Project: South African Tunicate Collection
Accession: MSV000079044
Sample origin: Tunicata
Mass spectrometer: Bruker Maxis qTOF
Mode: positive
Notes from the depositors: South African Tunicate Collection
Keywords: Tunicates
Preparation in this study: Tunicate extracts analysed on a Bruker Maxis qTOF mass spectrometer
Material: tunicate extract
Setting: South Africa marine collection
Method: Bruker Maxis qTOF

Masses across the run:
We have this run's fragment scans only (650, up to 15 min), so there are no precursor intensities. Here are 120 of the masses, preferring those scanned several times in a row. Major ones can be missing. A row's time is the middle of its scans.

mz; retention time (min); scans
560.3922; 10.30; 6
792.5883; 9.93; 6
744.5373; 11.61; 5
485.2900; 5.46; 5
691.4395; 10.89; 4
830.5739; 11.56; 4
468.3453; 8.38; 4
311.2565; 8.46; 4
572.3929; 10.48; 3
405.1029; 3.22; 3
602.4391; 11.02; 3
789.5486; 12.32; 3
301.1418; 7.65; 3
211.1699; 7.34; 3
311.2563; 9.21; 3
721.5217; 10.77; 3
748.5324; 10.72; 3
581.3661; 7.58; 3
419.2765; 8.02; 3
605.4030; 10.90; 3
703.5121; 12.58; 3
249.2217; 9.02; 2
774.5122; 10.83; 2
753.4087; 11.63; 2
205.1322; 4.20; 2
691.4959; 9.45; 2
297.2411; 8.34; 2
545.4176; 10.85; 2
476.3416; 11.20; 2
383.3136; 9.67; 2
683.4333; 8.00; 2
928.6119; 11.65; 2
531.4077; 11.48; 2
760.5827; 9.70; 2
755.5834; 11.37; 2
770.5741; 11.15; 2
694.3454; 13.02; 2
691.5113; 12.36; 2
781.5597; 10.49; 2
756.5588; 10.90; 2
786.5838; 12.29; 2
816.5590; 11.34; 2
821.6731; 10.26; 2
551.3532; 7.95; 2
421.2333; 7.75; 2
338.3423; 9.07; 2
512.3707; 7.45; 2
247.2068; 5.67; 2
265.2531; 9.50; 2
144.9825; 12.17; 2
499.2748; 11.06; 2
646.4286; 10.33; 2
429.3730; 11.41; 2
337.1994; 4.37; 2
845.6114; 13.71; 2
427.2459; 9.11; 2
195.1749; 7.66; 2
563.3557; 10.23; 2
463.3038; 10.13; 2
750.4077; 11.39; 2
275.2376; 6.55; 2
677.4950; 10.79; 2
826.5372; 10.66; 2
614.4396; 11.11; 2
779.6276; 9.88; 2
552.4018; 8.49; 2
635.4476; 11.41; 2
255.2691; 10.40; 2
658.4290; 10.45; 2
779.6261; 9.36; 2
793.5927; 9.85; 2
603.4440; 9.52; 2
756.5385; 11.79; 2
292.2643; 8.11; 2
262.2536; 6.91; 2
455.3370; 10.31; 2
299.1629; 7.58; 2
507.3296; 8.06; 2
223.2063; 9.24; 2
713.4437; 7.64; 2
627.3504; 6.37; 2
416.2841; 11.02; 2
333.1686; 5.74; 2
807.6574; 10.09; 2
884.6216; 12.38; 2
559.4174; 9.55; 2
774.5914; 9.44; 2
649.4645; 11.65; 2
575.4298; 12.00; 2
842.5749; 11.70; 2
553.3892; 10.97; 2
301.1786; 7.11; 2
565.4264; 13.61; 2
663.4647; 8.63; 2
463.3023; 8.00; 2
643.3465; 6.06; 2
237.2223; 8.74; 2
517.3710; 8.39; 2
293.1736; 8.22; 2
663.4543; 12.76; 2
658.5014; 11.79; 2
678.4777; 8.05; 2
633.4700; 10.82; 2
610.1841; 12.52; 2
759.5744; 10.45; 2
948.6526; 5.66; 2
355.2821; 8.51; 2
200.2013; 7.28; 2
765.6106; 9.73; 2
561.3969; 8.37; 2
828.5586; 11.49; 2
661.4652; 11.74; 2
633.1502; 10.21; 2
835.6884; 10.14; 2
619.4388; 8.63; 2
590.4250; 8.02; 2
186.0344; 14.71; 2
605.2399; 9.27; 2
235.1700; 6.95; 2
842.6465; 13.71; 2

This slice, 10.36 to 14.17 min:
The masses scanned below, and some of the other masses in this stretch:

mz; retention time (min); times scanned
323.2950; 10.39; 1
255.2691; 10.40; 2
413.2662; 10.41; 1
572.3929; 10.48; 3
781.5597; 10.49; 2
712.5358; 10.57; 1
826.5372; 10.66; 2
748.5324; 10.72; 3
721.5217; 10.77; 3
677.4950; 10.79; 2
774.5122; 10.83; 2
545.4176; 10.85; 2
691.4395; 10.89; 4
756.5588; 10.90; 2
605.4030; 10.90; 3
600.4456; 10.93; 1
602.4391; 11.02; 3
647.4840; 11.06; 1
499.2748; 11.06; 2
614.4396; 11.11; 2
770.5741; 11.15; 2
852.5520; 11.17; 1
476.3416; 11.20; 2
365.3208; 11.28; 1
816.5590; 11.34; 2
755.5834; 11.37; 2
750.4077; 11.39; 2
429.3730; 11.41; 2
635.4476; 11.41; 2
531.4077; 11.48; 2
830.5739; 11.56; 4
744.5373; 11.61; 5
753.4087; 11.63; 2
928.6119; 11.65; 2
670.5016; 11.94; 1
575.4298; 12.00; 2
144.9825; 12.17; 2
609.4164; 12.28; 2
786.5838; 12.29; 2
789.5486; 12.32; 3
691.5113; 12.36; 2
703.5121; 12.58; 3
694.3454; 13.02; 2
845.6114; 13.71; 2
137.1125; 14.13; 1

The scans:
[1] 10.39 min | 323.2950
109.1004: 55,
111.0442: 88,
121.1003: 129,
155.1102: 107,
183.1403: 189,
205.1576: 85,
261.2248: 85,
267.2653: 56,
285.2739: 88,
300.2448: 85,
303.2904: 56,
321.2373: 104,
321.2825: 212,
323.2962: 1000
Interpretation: Best ion formula, uncertain: C21H39O2+. This scan alone may not settle the call.

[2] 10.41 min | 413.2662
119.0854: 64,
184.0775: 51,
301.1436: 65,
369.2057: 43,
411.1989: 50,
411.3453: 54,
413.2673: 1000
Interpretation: [M+Na]+ of C24H38O4; a weak lead is Diisooctyl phthalate, CC(C)CCCCCOC(=O)c1ccccc1C(=O)OCCCCCC(C)C or something close to it.
Assigned peaks: m/z 119.0854 C9H11+; m/z 301.1436 C16H22NaO4+; m/z 369.2057 C21H30NaO4+ (C3H8 lost); m/z 413.2673 precursor

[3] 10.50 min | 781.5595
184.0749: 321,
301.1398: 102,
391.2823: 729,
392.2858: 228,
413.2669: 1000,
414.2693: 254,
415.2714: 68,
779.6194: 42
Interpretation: Appears at about the same time as scan 2, and together they fit one molecule, C24H38O4, as [M+Na]+ there and [2M+H]+ here. Without that clue: Best ion formula, uncertain: C44H79NO8P+. Class: Glycerophospholipids. What was isolated is the M+1 isotope of that ion.

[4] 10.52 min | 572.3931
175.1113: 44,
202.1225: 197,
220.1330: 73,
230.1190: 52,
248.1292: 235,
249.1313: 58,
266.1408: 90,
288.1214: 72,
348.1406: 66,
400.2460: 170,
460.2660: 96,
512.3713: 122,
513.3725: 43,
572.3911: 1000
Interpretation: Neutral losses: C2H4O2 to 512.3713.

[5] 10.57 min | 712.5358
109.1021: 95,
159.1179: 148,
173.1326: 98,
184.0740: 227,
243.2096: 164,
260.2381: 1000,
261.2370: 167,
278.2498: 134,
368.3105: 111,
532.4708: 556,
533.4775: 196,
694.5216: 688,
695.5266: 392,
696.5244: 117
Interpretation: Tentatively the lipid HexCer 34:3;O3 (C40H73NO9, [M+H]+).
Assigned peaks: m/z 109.1021 C8H13+; m/z 159.1179 C12H15+; m/z 173.1326 C13H17+; m/z 243.2096 C18H27+; m/z 260.2381 C18H30N+; m/z 278.2498 C18H32NO+; m/z 533.4775 C31H65O6+; m/z 694.5216 C40H72NO8+ (H2O lost)

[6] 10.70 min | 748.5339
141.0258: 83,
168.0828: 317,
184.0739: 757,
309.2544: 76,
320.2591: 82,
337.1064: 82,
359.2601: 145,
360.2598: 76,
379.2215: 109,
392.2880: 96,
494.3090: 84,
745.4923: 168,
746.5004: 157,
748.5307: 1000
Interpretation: Best ion formula, uncertain: C43H75NO7P+.
Assigned peaks: m/z 184.0739 C5H15NO4P+; m/z 309.2544 C16H38O3P+; m/z 320.2591 C20H34NO2+; m/z 359.2601 C23H35O3+; m/z 748.5307 precursor

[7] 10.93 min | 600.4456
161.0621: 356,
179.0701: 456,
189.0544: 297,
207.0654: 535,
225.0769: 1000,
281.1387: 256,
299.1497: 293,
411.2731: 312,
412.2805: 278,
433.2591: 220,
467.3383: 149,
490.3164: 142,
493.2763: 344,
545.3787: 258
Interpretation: Likely formula C33H58O8 ([M+NH4]+, ion C33H62NO8+). Another ion of the same compound would help confirm this.
Assigned peaks: m/z 179.0701 C10H11O3+; m/z 189.0544 C11H9O3+; m/z 207.0654 C11H11O4+; m/z 225.0769 C11H13O5+; m/z 281.1387 C15H21O5+; m/z 299.1497 C15H23O6+; m/z 411.2731 C23H39O6+; m/z 467.3383 C27H47O6+

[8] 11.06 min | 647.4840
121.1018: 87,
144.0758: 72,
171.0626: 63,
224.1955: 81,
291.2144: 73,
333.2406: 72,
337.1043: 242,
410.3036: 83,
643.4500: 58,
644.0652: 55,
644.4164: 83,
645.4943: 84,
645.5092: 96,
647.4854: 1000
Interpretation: Fragments with one fitting formula: 144.0758 C5H10N3O2+, 121.1018 C9H13+.

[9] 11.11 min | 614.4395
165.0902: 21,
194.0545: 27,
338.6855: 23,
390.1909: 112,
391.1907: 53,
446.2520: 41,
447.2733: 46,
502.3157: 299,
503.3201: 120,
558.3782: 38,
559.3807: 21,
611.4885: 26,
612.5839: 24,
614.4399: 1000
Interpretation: Neutral losses: C4H8 to 558.3782.

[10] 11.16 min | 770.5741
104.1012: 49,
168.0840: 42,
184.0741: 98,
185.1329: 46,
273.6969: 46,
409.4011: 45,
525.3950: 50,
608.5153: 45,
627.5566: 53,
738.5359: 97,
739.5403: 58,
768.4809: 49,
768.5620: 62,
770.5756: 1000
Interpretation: Best ion formula, uncertain: C43H81NO8P+. This scan alone may not settle the call.

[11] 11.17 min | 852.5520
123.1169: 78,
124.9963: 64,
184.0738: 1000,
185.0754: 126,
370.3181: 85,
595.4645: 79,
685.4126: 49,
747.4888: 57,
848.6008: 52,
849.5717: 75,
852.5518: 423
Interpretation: Best ion formula, uncertain: C48H80NNaO8P+. This scan alone may not settle the call.
Assigned peaks: m/z 123.1169 C9H15+; m/z 747.4888 C41H73NaO8P+; m/z 852.5518 precursor

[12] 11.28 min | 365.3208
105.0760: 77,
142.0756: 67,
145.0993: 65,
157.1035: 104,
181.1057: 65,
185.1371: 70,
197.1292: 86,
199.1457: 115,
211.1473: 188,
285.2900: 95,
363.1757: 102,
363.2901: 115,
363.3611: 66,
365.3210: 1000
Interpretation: Best ion formula, uncertain: C27H41+. This scan alone may not settle the call.

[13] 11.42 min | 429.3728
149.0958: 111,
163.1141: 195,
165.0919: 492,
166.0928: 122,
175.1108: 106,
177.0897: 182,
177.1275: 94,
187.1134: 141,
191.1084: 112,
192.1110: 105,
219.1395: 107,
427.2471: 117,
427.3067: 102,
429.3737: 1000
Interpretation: Ion formula C29H49O2+; adduct and structure open.

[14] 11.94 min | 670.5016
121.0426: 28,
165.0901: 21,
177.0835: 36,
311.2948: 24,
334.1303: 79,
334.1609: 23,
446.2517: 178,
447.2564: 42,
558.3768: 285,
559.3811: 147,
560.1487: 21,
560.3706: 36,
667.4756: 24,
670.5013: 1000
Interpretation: Candidate ion formulas, none certain: C34H73NO9P+, score 0.27.

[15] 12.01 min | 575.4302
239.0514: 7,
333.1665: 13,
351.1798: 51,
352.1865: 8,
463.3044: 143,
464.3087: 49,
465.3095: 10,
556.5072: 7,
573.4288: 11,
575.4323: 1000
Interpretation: Likely formula C33H60O6 ([M+Na]+, ion C33H60NaO6+).
Candidates for C33H60O6 [M+Na]+, with the chance of each: tris(2-ethylhexyl) cyclohexane-1,2,4-tricarboxylate, CCCCC(CC)COC(=O)C1CCC(C(=O)OCC(CC)CCCC)C(C(=O)OCC(CC)CCCC)C1: 30%; tris(2-ethylhexyl) cyclohexane-1,3,5-tricarboxylate, CCCCC(CC)COC(=O)C1CC(C(=O)OCC(CC)CCCC)CC(C(=O)OCC(CC)CCCC)C1: 10%; tris(2-ethylhexyl) cyclohexane-1,2,3-tricarboxylate, CCCCC(CC)COC(=O)C1CCCC(C(=O)OCC(CC)CCCC)C1C(=O)OCC(CC)CCCC: 4%; tris(6-methylheptyl) cyclohexane-1,2,4-tricarboxylate, CC(C)CCCCCOC(=O)C1CCC(C(=O)OCCCCCC(C)C)C(C(=O)OCCCCCC(C)C)C1: 3%; something else: 53%
Assigned peaks: m/z 333.1665 C17H26NaO5+; m/z 351.1798 C17H28NaO6+; m/z 463.3044 C25H44NaO6+

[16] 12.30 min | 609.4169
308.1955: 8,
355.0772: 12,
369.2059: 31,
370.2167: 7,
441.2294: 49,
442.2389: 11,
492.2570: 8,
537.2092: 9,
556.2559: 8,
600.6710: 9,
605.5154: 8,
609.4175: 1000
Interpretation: Candidate ion formulas, none certain: C38H57O6+, score 0.14.

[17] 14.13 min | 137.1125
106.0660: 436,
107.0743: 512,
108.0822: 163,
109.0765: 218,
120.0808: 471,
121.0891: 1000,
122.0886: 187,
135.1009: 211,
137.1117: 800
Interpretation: No annotation.

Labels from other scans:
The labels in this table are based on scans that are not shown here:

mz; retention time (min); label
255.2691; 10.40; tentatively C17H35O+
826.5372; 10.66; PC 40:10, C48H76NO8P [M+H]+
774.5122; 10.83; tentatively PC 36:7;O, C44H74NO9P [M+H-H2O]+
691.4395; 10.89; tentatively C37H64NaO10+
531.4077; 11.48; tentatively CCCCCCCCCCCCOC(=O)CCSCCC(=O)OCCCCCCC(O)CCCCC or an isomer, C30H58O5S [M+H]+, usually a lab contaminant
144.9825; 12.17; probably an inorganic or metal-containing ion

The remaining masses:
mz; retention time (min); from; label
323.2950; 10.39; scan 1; tentatively C21H39O2+
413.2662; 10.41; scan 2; tentatively Diisooctyl phthalate or an isomer, C24H38O4 [M+Na]+, usually a lab contaminant
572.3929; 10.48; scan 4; unassigned
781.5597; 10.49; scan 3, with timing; probably [2M+H]+ of the molecule that gives 413.2662 (tentatively Diisooctyl phthalate or an isomer), usually a lab contaminant
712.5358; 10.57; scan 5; tentatively HexCer 34:3;O3, C40H73NO9 [M+H]+
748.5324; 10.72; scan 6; tentatively C43H75NO7P+
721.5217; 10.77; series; likely a PEG-type polymer or detergent, in a series with steps of C2H4O
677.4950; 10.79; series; likely a PEG-type polymer or detergent, in a series with steps of C2H4O
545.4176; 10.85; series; likely a PEG-type polymer or detergent, in a series with steps of C2H4O
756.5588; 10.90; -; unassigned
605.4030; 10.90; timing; probably [M+Na]+ of the molecule that gives 600.4456 (C33H58O8)
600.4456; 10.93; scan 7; probably C33H58O8 [M+NH4]+
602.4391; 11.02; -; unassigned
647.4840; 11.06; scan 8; unassigned
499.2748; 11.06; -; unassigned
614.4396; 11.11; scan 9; unassigned
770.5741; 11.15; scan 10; tentatively C43H81NO8P+
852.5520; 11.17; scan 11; tentatively C48H80NNaO8P+
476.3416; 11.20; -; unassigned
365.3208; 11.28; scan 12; tentatively C27H41+
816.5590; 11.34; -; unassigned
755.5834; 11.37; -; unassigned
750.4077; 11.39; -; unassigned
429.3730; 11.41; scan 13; probably C29H49O2+
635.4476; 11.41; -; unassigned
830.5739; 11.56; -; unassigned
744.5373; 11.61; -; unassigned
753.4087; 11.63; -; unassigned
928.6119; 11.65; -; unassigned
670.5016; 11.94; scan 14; unassigned
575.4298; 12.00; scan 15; probably C33H60O6 [M+Na]+
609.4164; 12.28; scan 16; unassigned
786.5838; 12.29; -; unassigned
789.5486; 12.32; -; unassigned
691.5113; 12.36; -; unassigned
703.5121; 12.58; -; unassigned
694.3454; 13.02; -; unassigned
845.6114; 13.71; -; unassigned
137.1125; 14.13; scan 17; unassigned

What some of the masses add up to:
- At 10.41 min, 2 masses probably come from one molecule, tentatively Diisooctyl phthalate or an isomer (C24H38O4), usually a lab contaminant: 413.2662 [M+Na]+ and 781.5597 [2M+H]+.
- At 10.93 min, 2 masses probably come from one molecule, C33H58O8: 600.4456 [M+NH4]+ and 605.4030 [M+Na]+.